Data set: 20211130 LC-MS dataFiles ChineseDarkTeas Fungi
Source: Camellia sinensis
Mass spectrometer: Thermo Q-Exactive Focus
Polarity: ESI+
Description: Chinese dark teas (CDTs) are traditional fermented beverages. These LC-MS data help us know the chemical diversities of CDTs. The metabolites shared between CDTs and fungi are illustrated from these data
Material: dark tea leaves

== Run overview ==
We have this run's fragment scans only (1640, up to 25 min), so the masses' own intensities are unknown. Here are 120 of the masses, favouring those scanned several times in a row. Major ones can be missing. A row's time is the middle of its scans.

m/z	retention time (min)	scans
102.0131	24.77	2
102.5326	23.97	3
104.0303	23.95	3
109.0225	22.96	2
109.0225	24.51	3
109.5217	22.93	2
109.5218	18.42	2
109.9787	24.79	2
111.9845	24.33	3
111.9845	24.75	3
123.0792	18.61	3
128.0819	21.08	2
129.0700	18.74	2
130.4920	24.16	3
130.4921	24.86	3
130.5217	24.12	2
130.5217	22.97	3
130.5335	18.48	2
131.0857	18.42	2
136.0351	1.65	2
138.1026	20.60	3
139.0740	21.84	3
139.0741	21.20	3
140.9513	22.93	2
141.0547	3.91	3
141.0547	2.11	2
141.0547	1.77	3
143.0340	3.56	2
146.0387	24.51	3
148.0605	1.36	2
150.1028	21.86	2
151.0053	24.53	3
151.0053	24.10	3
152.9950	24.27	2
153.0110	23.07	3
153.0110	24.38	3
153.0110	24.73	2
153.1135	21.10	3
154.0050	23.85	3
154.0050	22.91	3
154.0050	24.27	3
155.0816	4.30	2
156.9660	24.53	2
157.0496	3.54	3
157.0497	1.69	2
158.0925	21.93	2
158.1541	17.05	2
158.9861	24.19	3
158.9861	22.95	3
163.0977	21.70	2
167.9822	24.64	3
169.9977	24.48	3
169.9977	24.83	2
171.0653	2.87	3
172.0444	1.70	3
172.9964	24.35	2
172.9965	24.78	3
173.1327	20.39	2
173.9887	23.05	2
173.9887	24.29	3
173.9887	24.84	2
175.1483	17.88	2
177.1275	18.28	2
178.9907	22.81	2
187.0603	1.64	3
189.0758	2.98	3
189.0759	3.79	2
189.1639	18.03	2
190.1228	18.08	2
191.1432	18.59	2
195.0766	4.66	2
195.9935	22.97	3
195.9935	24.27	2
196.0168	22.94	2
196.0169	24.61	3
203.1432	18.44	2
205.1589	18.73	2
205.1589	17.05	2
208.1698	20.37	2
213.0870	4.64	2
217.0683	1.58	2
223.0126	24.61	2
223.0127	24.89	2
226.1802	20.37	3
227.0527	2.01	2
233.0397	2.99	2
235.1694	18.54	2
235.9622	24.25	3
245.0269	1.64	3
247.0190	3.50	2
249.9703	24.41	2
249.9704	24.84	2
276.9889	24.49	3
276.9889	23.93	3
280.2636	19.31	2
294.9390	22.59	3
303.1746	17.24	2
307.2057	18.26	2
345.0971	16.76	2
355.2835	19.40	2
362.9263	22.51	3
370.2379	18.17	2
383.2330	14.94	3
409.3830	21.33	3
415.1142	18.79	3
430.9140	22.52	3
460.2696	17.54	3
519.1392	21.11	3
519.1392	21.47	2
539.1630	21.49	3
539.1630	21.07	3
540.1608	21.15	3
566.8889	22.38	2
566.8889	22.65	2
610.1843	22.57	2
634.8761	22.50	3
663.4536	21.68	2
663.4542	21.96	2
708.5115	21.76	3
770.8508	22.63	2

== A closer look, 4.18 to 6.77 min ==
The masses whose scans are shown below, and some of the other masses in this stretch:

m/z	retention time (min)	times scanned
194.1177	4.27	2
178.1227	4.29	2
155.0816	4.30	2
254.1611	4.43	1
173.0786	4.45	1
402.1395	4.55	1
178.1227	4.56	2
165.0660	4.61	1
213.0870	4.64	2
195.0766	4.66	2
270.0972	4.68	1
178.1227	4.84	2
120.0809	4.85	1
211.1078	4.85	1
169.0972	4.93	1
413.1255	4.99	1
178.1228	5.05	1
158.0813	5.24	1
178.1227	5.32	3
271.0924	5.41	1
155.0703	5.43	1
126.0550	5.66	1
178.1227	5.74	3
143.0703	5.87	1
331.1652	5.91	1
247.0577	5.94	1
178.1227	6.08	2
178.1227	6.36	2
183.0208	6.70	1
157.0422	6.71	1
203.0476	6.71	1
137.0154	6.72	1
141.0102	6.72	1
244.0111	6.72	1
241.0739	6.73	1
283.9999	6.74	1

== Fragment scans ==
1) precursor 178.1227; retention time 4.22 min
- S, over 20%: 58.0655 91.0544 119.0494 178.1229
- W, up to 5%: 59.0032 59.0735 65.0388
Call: The ion is C11H16NO+. (p = 1.00). Class: Benzene and substituted derivatives.
Ranked candidates for C11H16NO [M]+: 0.34 (3-formylphenyl)methyl-trimethylazanium, C[N+](C)(C)Cc1cccc(C=O)c1; 0.27 (2-formylphenyl)methyl-trimethylazanium, C[N+](C)(C)Cc1ccccc1C=O; 0.16 trimethyl(phenacyl)azanium, C[N+](C)(C)CC(=O)c1ccccc1; 0.04 (4-formylphenyl)methyl-trimethylazanium, C[N+](C)(C)Cc1ccc(C=O)cc1; 0.19 other
Fragment ions: m/z 178.1229 C11H16NO+ precursor; m/z 119.0494 C8H7O+ (loss of C3H9N); m/z 91.0544 C7H7+ (loss of C4H9NO); m/z 58.0655 C3H8N+

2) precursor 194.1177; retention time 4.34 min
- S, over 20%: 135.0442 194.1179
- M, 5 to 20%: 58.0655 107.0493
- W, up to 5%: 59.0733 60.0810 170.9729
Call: C11H16NO2+; most likely C11H16NO2 as [M]+. No structure assigned. (p = 0.88).
Ranked candidates for C11H16NO2 [M]+: 0.53 (4-carboxyphenyl)methyl-trimethylazanium, C[N+](C)(C)Cc1ccc(C(=O)O)cc1; 0.06 (3-carboxyphenyl)methyl-trimethylazanium, C[N+](C)(C)Cc1cccc(C(=O)O)c1; 0.41 other
Fragment ions: m/z 194.1179 C11H16NO2+ precursor; m/z 135.0442 C8H7O2+ (loss of C3H9N); m/z 107.0493 C7H7O+ (loss of C4H9NO); m/z 58.0655 C3H8N+

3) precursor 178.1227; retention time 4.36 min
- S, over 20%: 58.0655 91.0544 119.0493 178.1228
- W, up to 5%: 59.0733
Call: The ion is C11H16NO+. (p = 1.00).
Ranked candidates for C11H16NO [M]+: 0.34 (3-formylphenyl)methyl-trimethylazanium, C[N+](C)(C)Cc1cccc(C=O)c1; 0.27 (2-formylphenyl)methyl-trimethylazanium, C[N+](C)(C)Cc1ccccc1C=O; 0.16 trimethyl(phenacyl)azanium, C[N+](C)(C)CC(=O)c1ccccc1; 0.04 (4-formylphenyl)methyl-trimethylazanium, C[N+](C)(C)Cc1ccc(C=O)cc1; 0.19 other
Fragment ions: m/z 178.1228 C11H16NO+ precursor; m/z 119.0493 C8H7O+ (loss of C3H9N); m/z 91.0544 C7H7+ (loss of C4H9NO); m/z 58.0655 C3H8N+

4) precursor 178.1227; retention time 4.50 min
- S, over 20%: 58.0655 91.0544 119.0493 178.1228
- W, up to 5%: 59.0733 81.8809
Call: The ion is C11H16NO+. (p = 1.00).
Ranked candidates for C11H16NO [M]+: 0.34 (3-formylphenyl)methyl-trimethylazanium, C[N+](C)(C)Cc1cccc(C=O)c1; 0.27 (2-formylphenyl)methyl-trimethylazanium, C[N+](C)(C)Cc1ccccc1C=O; 0.16 trimethyl(phenacyl)azanium, C[N+](C)(C)CC(=O)c1ccccc1; 0.04 (4-formylphenyl)methyl-trimethylazanium, C[N+](C)(C)Cc1ccc(C=O)cc1; 0.19 other
Fragment ions: m/z 178.1228 C11H16NO+ precursor; m/z 119.0493 C8H7O+ (loss of C3H9N); m/z 91.0544 C7H7+ (loss of C4H9NO); m/z 58.0655 C3H8N+

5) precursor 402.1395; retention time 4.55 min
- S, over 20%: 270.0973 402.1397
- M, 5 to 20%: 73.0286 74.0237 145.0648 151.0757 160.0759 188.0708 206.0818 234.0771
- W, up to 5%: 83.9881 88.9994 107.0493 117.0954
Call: Level 4: C17H24NO10+.
Fragment ions: m/z 402.1397 C17H24NO10+ precursor; m/z 270.0973 C12H16NO6+; m/z 234.0771 C12H12NO4+; m/z 206.0818 C11H12NO3+; m/z 188.0708 C11H10NO2+; m/z 160.0759 C10H10NO+; m/z 151.0757 C9H11O2+; m/z 145.0648 C10H9O+; m/z 107.0493 C7H7O+; m/z 73.0286 C3H5O2+

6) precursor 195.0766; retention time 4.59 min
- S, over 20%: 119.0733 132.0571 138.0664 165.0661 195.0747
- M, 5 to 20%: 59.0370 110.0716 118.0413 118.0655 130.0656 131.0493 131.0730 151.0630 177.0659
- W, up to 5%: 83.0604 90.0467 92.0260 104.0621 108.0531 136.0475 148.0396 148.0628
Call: The ion is C9H11N2O3+. (p = 1.00). Class: Benzene and substituted derivatives.
Fragment ions: m/z 195.0747 C9H11N2O3+ precursor; m/z 177.0659 C9H9N2O2+ (loss of H2O); m/z 165.0661 C8H9N2O2+ (loss of CH2O); m/z 119.0733 C8H9N+•; m/z 118.0655 C8H8N+ (loss of CH3NO3)

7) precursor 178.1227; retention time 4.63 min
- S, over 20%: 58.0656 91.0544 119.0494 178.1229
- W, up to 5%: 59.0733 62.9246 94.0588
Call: The ion is C11H16NO+. (p = 1.00).
Ranked candidates for C11H16NO [M]+: 0.34 (3-formylphenyl)methyl-trimethylazanium, C[N+](C)(C)Cc1cccc(C=O)c1; 0.27 (2-formylphenyl)methyl-trimethylazanium, C[N+](C)(C)Cc1ccccc1C=O; 0.16 trimethyl(phenacyl)azanium, C[N+](C)(C)CC(=O)c1ccccc1; 0.04 (4-formylphenyl)methyl-trimethylazanium, C[N+](C)(C)Cc1ccc(C=O)cc1; 0.19 other
Fragment ions: m/z 178.1229 C11H16NO+ precursor; m/z 119.0494 C8H7O+ (loss of C3H9N); m/z 91.0544 C7H7+ (loss of C4H9NO); m/z 58.0656 C3H8N+

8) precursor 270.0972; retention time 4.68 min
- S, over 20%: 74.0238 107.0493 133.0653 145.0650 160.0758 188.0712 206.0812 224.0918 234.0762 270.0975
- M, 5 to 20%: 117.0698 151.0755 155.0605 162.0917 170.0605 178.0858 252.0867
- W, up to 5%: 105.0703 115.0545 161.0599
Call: C12H16NO6+; most likely C12H15NO6 as [M+H]+. No structure assigned. (p = 0.94).
Ranked candidates for C12H15NO6 [M+H]+: 0.10 NC(CC(O)(Cc1ccc(O)cc1)C(=O)O)C(=O)O; 0.90 other
Fragment ions: m/z 270.0975 C12H16NO6+ precursor; m/z 252.0867 C12H14NO5+ (loss of H2O); m/z 234.0762 C12H12NO4+ (loss of 2 H2O); m/z 224.0918 C11H14NO4+ (loss of CH2O2); m/z 206.0812 C11H12NO3+ (loss of CH2O2 + H2O); m/z 188.0712 C11H10NO2+; m/z 178.0858 C10H12NO2+ (loss of C2H4O4); m/z 170.0605 C11H8NO+; m/z 162.0917 C10H12NO+; m/z 161.0599 C10H9O2+; m/z 160.0758 C10H10NO+; m/z 151.0755 C9H11O2+; m/z 145.0650 C10H9O+; m/z 133.0653 C9H9O+; m/z 117.0698 C9H9+; m/z 107.0493 C7H7O+; m/z 105.0703 C8H9+; m/z 74.0238 C2H4NO2+

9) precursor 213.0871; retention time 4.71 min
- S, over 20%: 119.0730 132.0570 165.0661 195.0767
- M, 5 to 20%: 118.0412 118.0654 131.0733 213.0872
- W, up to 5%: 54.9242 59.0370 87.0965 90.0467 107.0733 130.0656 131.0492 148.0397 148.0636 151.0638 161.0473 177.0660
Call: C9H12N2O4, [M+H]+, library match (level 2). SMILES NC(CO)C(O)c1ccc([N+](=O)[O-])cc1. Belongs to Benzene and substituted derivatives.
Fragment ions: m/z 213.0872 C9H13N2O4+ precursor; m/z 195.0767 C9H11N2O3+ (loss of H2O); m/z 177.0660 C9H9N2O2+ (loss of 2 H2O); m/z 165.0661 C8H9N2O2+ (loss of CH4O2); m/z 148.0397 C8H6NO2+; m/z 119.0730 C8H9N+•; m/z 118.0654 C8H8N+ (loss of CH5NO4)

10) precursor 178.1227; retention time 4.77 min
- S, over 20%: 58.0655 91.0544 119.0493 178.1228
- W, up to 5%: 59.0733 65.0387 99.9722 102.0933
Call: The ion is C11H16NO+. (p = 1.00). Class: Benzene and substituted derivatives.
Ranked candidates for C11H16NO [M]+: 0.34 (3-formylphenyl)methyl-trimethylazanium, C[N+](C)(C)Cc1cccc(C=O)c1; 0.27 (2-formylphenyl)methyl-trimethylazanium, C[N+](C)(C)Cc1ccccc1C=O; 0.16 trimethyl(phenacyl)azanium, C[N+](C)(C)CC(=O)c1ccccc1; 0.04 (4-formylphenyl)methyl-trimethylazanium, C[N+](C)(C)Cc1ccc(C=O)cc1; 0.19 other
Fragment ions: m/z 178.1228 C11H16NO+ precursor; m/z 119.0493 C8H7O+ (loss of C3H9N); m/z 91.0544 C7H7+ (loss of C4H9NO); m/z 58.0655 C3H8N+

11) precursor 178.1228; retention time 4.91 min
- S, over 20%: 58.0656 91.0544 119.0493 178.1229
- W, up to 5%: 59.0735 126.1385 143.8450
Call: The ion is C11H16NO+. (p = 1.00). Class: Benzene and substituted derivatives.
Ranked candidates for C11H16NO [M]+: 0.34 (3-formylphenyl)methyl-trimethylazanium, C[N+](C)(C)Cc1cccc(C=O)c1; 0.27 (2-formylphenyl)methyl-trimethylazanium, C[N+](C)(C)Cc1ccccc1C=O; 0.16 trimethyl(phenacyl)azanium, C[N+](C)(C)CC(=O)c1ccccc1; 0.04 (4-formylphenyl)methyl-trimethylazanium, C[N+](C)(C)Cc1ccc(C=O)cc1; 0.19 other
Fragment ions: m/z 178.1229 C11H16NO+ precursor; m/z 119.0493 C8H7O+ (loss of C3H9N); m/z 91.0544 C7H7+ (loss of C4H9NO); m/z 58.0656 C3H8N+

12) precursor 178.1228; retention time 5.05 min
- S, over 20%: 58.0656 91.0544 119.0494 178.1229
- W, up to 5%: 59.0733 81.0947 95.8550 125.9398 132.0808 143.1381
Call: The ion is C11H16NO+. (p = 1.00).
Ranked candidates for C11H16NO [M]+: 0.34 (3-formylphenyl)methyl-trimethylazanium, C[N+](C)(C)Cc1cccc(C=O)c1; 0.27 (2-formylphenyl)methyl-trimethylazanium, C[N+](C)(C)Cc1ccccc1C=O; 0.16 trimethyl(phenacyl)azanium, C[N+](C)(C)CC(=O)c1ccccc1; 0.04 (4-formylphenyl)methyl-trimethylazanium, C[N+](C)(C)Cc1ccc(C=O)cc1; 0.19 other
Fragment ions: m/z 178.1229 C11H16NO+ precursor; m/z 119.0494 C8H7O+ (loss of C3H9N); m/z 91.0544 C7H7+ (loss of C4H9NO); m/z 58.0656 C3H8N+

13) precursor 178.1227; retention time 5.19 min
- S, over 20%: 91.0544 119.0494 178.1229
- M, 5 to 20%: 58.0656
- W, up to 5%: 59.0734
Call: The ion is C11H16NO+. (p = 1.00). Class: Benzene and substituted derivatives.
Ranked candidates for C11H16NO [M]+: 0.34 (3-formylphenyl)methyl-trimethylazanium, C[N+](C)(C)Cc1cccc(C=O)c1; 0.27 (2-formylphenyl)methyl-trimethylazanium, C[N+](C)(C)Cc1ccccc1C=O; 0.16 trimethyl(phenacyl)azanium, C[N+](C)(C)CC(=O)c1ccccc1; 0.04 (4-formylphenyl)methyl-trimethylazanium, C[N+](C)(C)Cc1ccc(C=O)cc1; 0.19 other
Fragment ions: m/z 178.1229 C11H16NO+ precursor; m/z 119.0494 C8H7O+ (loss of C3H9N); m/z 91.0544 C7H7+ (loss of C4H9NO); m/z 58.0656 C3H8N+

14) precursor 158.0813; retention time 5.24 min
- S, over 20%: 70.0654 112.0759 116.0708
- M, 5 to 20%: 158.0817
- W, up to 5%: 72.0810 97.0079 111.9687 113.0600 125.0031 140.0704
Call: [M+H]+ of C7H11NO3, probably N-acetylproline, CC(=O)N1CCCC1C(=O)O. (p = 0.78). Class: Carboxylic acids and derivatives.
Ranked candidates for C7H11NO3 [M+H]+: 0.78 N-acetylproline, CC(=O)N1CCCC1C(=O)O; 0.03 2-acetamidopent-4-enoic acid, C=CCC(NC(C)=O)C(=O)O; 0.19 other
Fragment ions: m/z 158.0817 C7H12NO3+ precursor; m/z 116.0708 C5H10NO2+ (loss of C2H2O); m/z 112.0759 C6H10NO+ (loss of CH2O2); m/z 72.0810 C4H10N+ (loss of C3H2O3); m/z 70.0654 C4H8N+ pyrrolinium (proline/pyrrolidine immonium)

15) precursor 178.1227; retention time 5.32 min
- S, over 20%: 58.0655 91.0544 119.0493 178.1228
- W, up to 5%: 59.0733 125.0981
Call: The ion is C11H16NO+. (p = 1.00). Class: Benzene and substituted derivatives.
Ranked candidates for C11H16NO [M]+: 0.34 (3-formylphenyl)methyl-trimethylazanium, C[N+](C)(C)Cc1cccc(C=O)c1; 0.27 (2-formylphenyl)methyl-trimethylazanium, C[N+](C)(C)Cc1ccccc1C=O; 0.16 trimethyl(phenacyl)azanium, C[N+](C)(C)CC(=O)c1ccccc1; 0.04 (4-formylphenyl)methyl-trimethylazanium, C[N+](C)(C)Cc1ccc(C=O)cc1; 0.19 other
Fragment ions: m/z 178.1228 C11H16NO+ precursor; m/z 119.0493 C8H7O+ (loss of C3H9N); m/z 91.0544 C7H7+ (loss of C4H9NO); m/z 58.0655 C3H8N+

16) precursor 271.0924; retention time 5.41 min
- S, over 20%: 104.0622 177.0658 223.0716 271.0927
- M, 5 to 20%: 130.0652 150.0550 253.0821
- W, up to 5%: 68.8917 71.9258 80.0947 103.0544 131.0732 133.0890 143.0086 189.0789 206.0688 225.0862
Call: C11H15N2O6+; most likely C11H14N2O6 as [M+H]+. No structure assigned. (p = 0.99). Class: Carboxylic acids and derivatives.
Ranked candidates for C11H14N2O6 [M+H]+: 0.20 O=C(O)CNC(CO)C(O)c1ccc([N+](=O)[O-])cc1 (in silico); 0.80 other
Fragment ions: m/z 271.0927 C11H15N2O6+ precursor; m/z 253.0821 C11H13N2O5+ (loss of H2O); m/z 223.0716 C10H11N2O4+ (loss of CH4O2); m/z 177.0658 C9H9N2O2+ (loss of C2H6O4); m/z 150.0550 C8H8NO2+; m/z 130.0652 C9H8N+; m/z 104.0622 C8H8+•; m/z 103.0544 C8H7+

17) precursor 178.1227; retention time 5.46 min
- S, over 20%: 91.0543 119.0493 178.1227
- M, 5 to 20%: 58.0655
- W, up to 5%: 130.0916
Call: The ion is C11H16NO+. (p = 1.00).
Ranked candidates for C11H16NO [M]+: 0.34 (3-formylphenyl)methyl-trimethylazanium, C[N+](C)(C)Cc1cccc(C=O)c1; 0.27 (2-formylphenyl)methyl-trimethylazanium, C[N+](C)(C)Cc1ccccc1C=O; 0.16 trimethyl(phenacyl)azanium, C[N+](C)(C)CC(=O)c1ccccc1; 0.04 (4-formylphenyl)methyl-trimethylazanium, C[N+](C)(C)Cc1ccc(C=O)cc1; 0.19 other
Fragment ions: m/z 178.1227 C11H16NO+ precursor; m/z 119.0493 C8H7O+ (loss of C3H9N); m/z 91.0543 C7H7+ (loss of C4H9NO); m/z 58.0655 C3H8N+

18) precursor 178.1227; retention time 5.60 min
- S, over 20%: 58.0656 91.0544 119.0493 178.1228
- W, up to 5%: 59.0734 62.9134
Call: The ion is C11H16NO+. (p = 1.00). Class: Benzene and substituted derivatives.
Ranked candidates for C11H16NO [M]+: 0.34 (3-formylphenyl)methyl-trimethylazanium, C[N+](C)(C)Cc1cccc(C=O)c1; 0.27 (2-formylphenyl)methyl-trimethylazanium, C[N+](C)(C)Cc1ccccc1C=O; 0.16 trimethyl(phenacyl)azanium, C[N+](C)(C)CC(=O)c1ccccc1; 0.04 (4-formylphenyl)methyl-trimethylazanium, C[N+](C)(C)Cc1ccc(C=O)cc1; 0.19 other
Fragment ions: m/z 178.1228 C11H16NO+ precursor; m/z 119.0493 C8H7O+ (loss of C3H9N); m/z 91.0544 C7H7+ (loss of C4H9NO); m/z 58.0656 C3H8N+

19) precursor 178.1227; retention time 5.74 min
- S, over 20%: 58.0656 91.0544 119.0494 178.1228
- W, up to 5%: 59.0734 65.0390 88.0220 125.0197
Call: The ion is C11H16NO+. (p = 1.00).
Ranked candidates for C11H16NO [M]+: 0.34 (3-formylphenyl)methyl-trimethylazanium, C[N+](C)(C)Cc1cccc(C=O)c1; 0.27 (2-formylphenyl)methyl-trimethylazanium, C[N+](C)(C)Cc1ccccc1C=O; 0.16 trimethyl(phenacyl)azanium, C[N+](C)(C)CC(=O)c1ccccc1; 0.04 (4-formylphenyl)methyl-trimethylazanium, C[N+](C)(C)Cc1ccc(C=O)cc1; 0.19 other
Fragment ions: m/z 178.1228 C11H16NO+ precursor; m/z 119.0494 C8H7O+ (loss of C3H9N); m/z 91.0544 C7H7+ (loss of C4H9NO); m/z 58.0656 C3H8N+

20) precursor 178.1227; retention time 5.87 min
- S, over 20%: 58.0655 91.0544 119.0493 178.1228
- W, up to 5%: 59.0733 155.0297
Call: The ion is C11H16NO+. (p = 1.00).
Ranked candidates for C11H16NO [M]+: 0.34 (3-formylphenyl)methyl-trimethylazanium, C[N+](C)(C)Cc1cccc(C=O)c1; 0.27 (2-formylphenyl)methyl-trimethylazanium, C[N+](C)(C)Cc1ccccc1C=O; 0.16 trimethyl(phenacyl)azanium, C[N+](C)(C)CC(=O)c1ccccc1; 0.04 (4-formylphenyl)methyl-trimethylazanium, C[N+](C)(C)Cc1ccc(C=O)cc1; 0.19 other
Fragment ions: m/z 178.1228 C11H16NO+ precursor; m/z 119.0493 C8H7O+ (loss of C3H9N); m/z 91.0544 C7H7+ (loss of C4H9NO); m/z 58.0655 C3H8N+

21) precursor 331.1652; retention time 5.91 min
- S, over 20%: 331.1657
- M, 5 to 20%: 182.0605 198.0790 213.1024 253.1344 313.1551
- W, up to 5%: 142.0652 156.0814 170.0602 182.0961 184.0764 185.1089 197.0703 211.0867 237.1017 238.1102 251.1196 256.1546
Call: C18H23N2O4+; most likely C18H22N2O4 as [M+H]+. No structure assigned. (p = 0.85).
Fragment ions: m/z 331.1657 C18H23N2O4+ precursor; m/z 313.1551 C18H21N2O3+ (loss of H2O); m/z 253.1344 C16H17N2O+ (loss of C2H6O3); m/z 238.1102 C15H14N2O+•; m/z 213.1024 C13H13N2O+; m/z 211.0867 C13H11N2O+; m/z 198.0790 C12H10N2O+•; m/z 184.0764 C12H10NO+; m/z 182.0961 C13H12N+; m/z 182.0605 C12H8NO+; m/z 170.0602 C11H8NO+; m/z 156.0814 C11H10N+; m/z 142.0652 C10H8N+

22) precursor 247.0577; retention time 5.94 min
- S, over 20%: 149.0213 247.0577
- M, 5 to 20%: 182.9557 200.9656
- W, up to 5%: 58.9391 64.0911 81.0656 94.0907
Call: Ion formula probably C11H12NaO5+. (p = 0.74).
Fragment ions: m/z 247.0577 C11H12NaO5+ precursor; m/z 149.0213 C6H6NaO3+ (loss of C5H6O2)

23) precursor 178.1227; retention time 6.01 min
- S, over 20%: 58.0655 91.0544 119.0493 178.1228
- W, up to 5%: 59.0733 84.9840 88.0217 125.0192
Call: The ion is C11H16NO+. (p = 1.00). Class: Benzene and substituted derivatives.
Ranked candidates for C11H16NO [M]+: 0.34 (3-formylphenyl)methyl-trimethylazanium, C[N+](C)(C)Cc1cccc(C=O)c1; 0.27 (2-formylphenyl)methyl-trimethylazanium, C[N+](C)(C)Cc1ccccc1C=O; 0.16 trimethyl(phenacyl)azanium, C[N+](C)(C)CC(=O)c1ccccc1; 0.04 (4-formylphenyl)methyl-trimethylazanium, C[N+](C)(C)Cc1ccc(C=O)cc1; 0.19 other
Fragment ions: m/z 178.1228 C11H16NO+ precursor; m/z 119.0493 C8H7O+ (loss of C3H9N); m/z 91.0544 C7H7+ (loss of C4H9NO); m/z 58.0655 C3H8N+

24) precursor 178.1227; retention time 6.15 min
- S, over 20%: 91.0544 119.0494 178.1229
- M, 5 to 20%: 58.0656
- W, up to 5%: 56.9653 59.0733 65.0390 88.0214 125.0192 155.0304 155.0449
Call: The ion is C11H16NO+. (p = 1.00).
Ranked candidates for C11H16NO [M]+: 0.34 (3-formylphenyl)methyl-trimethylazanium, C[N+](C)(C)Cc1cccc(C=O)c1; 0.27 (2-formylphenyl)methyl-trimethylazanium, C[N+](C)(C)Cc1ccccc1C=O; 0.16 trimethyl(phenacyl)azanium, C[N+](C)(C)CC(=O)c1ccccc1; 0.04 (4-formylphenyl)methyl-trimethylazanium, C[N+](C)(C)Cc1ccc(C=O)cc1; 0.19 other
Fragment ions: m/z 178.1229 C11H16NO+ precursor; m/z 119.0494 C8H7O+ (loss of C3H9N); m/z 91.0544 C7H7+ (loss of C4H9NO); m/z 58.0656 C3H8N+

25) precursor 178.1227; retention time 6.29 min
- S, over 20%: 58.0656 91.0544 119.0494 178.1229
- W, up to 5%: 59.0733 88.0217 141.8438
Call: The ion is C11H16NO+. (p = 1.00). Class: Benzene and substituted derivatives.
Ranked candidates for C11H16NO [M]+: 0.34 (3-formylphenyl)methyl-trimethylazanium, C[N+](C)(C)Cc1cccc(C=O)c1; 0.27 (2-formylphenyl)methyl-trimethylazanium, C[N+](C)(C)Cc1ccccc1C=O; 0.16 trimethyl(phenacyl)azanium, C[N+](C)(C)CC(=O)c1ccccc1; 0.04 (4-formylphenyl)methyl-trimethylazanium, C[N+](C)(C)Cc1ccc(C=O)cc1; 0.19 other
Fragment ions: m/z 178.1229 C11H16NO+ precursor; m/z 119.0494 C8H7O+ (loss of C3H9N); m/z 91.0544 C7H7+ (loss of C4H9NO); m/z 58.0656 C3H8N+

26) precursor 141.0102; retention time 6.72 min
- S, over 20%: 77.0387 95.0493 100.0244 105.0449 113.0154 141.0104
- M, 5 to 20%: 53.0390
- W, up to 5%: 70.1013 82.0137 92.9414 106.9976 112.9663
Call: C7H6ClO+; most likely C7H5ClO as [M+H]+. No structure assigned. (p = 1.00). Class: Benzene and substituted derivatives.
Ranked candidates for C7H5ClO [M+H]+: 0.24 4-Chlorobenzaldehyde, O=Cc1ccc(Cl)cc1; 0.13 2-Chlorobenzaldehyde, O=Cc1ccccc1Cl; 0.10 3-chlorobenzaldehyde, O=Cc1cccc(Cl)c1; 0.53 other
Fragment ions: m/z 141.0104 C7H6ClO+ precursor; m/z 113.0154 C6H6Cl+ (loss of CO); m/z 77.0387 C6H5+ (loss of CHClO); m/z 53.0390 C4H5+ (loss of C3HClO)

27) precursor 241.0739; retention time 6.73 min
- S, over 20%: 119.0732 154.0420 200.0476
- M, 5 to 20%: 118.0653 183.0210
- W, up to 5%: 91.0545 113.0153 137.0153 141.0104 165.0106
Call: The ion is C11H14ClN2O2+. (p = 0.99). Class: Carboxylic acids and derivatives.
Fragment ions: m/z 200.0476 C9H11ClNO2+ (loss of C2H3N); m/z 183.0210 C9H8ClO2+ (loss of C2H6N2); m/z 154.0420 C8H9ClN+ (loss of C3H5NO2); m/z 119.0732 C8H9N+•; m/z 118.0653 C8H8N+

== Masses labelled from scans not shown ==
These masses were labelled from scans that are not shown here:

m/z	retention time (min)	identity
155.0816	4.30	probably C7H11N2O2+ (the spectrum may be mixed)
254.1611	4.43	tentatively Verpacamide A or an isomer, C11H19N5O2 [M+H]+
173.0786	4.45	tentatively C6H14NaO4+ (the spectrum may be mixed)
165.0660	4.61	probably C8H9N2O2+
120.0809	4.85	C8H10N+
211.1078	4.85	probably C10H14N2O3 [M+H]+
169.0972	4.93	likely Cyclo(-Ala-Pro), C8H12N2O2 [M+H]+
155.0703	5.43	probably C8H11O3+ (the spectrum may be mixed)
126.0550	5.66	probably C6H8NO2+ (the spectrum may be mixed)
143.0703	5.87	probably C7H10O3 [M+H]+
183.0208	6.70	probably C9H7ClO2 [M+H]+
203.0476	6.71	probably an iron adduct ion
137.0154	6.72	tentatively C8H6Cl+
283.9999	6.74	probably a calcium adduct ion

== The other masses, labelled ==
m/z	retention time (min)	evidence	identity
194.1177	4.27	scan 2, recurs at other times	probably C11H16NO2 [M]+ (perhaps background, or a peak's tail)
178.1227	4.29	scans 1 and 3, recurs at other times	C11H16NO+ (perhaps background, or a peak's tail)
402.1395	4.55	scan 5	C17H24NO10+
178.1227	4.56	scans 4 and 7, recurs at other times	C11H16NO+ (perhaps background, or a peak's tail)
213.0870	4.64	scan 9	putatively NC(CO)C(O)c1ccc([N+](=O)[O-])cc1, C9H12N2O4 [M+H]+
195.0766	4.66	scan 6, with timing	probably [M+H-H2O]+ of the molecule that gives 213.0870 (putatively NC(CO)C(O)c1ccc([N+](=O)[O-])cc1)
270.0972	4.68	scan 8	probably C12H15NO6 [M+H]+
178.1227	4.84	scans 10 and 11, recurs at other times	C11H16NO+ (perhaps background, or a peak's tail)
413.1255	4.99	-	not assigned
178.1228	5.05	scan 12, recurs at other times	C11H16NO+ (perhaps background, or a peak's tail)
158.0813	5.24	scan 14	likely N-acetylproline, C7H11NO3 [M+H]+
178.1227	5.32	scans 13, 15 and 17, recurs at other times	C11H16NO+ (perhaps background, or a peak's tail)
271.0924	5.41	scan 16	probably C11H14N2O6 [M+H]+
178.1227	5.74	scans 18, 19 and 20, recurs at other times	C11H16NO+ (perhaps background, or a peak's tail)
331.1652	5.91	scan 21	probably C18H22N2O4 [M+H]+
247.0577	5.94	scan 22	tentatively C11H12NaO5+
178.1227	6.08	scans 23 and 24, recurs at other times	C11H16NO+ (perhaps background, or a peak's tail)
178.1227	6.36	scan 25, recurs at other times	C11H16NO+ (perhaps background, or a peak's tail)
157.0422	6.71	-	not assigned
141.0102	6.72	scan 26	probably C7H5ClO [M+H]+
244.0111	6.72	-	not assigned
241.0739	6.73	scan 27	C11H14ClN2O2+

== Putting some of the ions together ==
- At 4.64 min, 2 masses probably come from one molecule, putatively NC(CO)C(O)c1ccc([N+](=O)[O-])cc1 (C9H12N2O4): 213.0870 [M+H]+ and 195.0766 [M+H-H2O]+.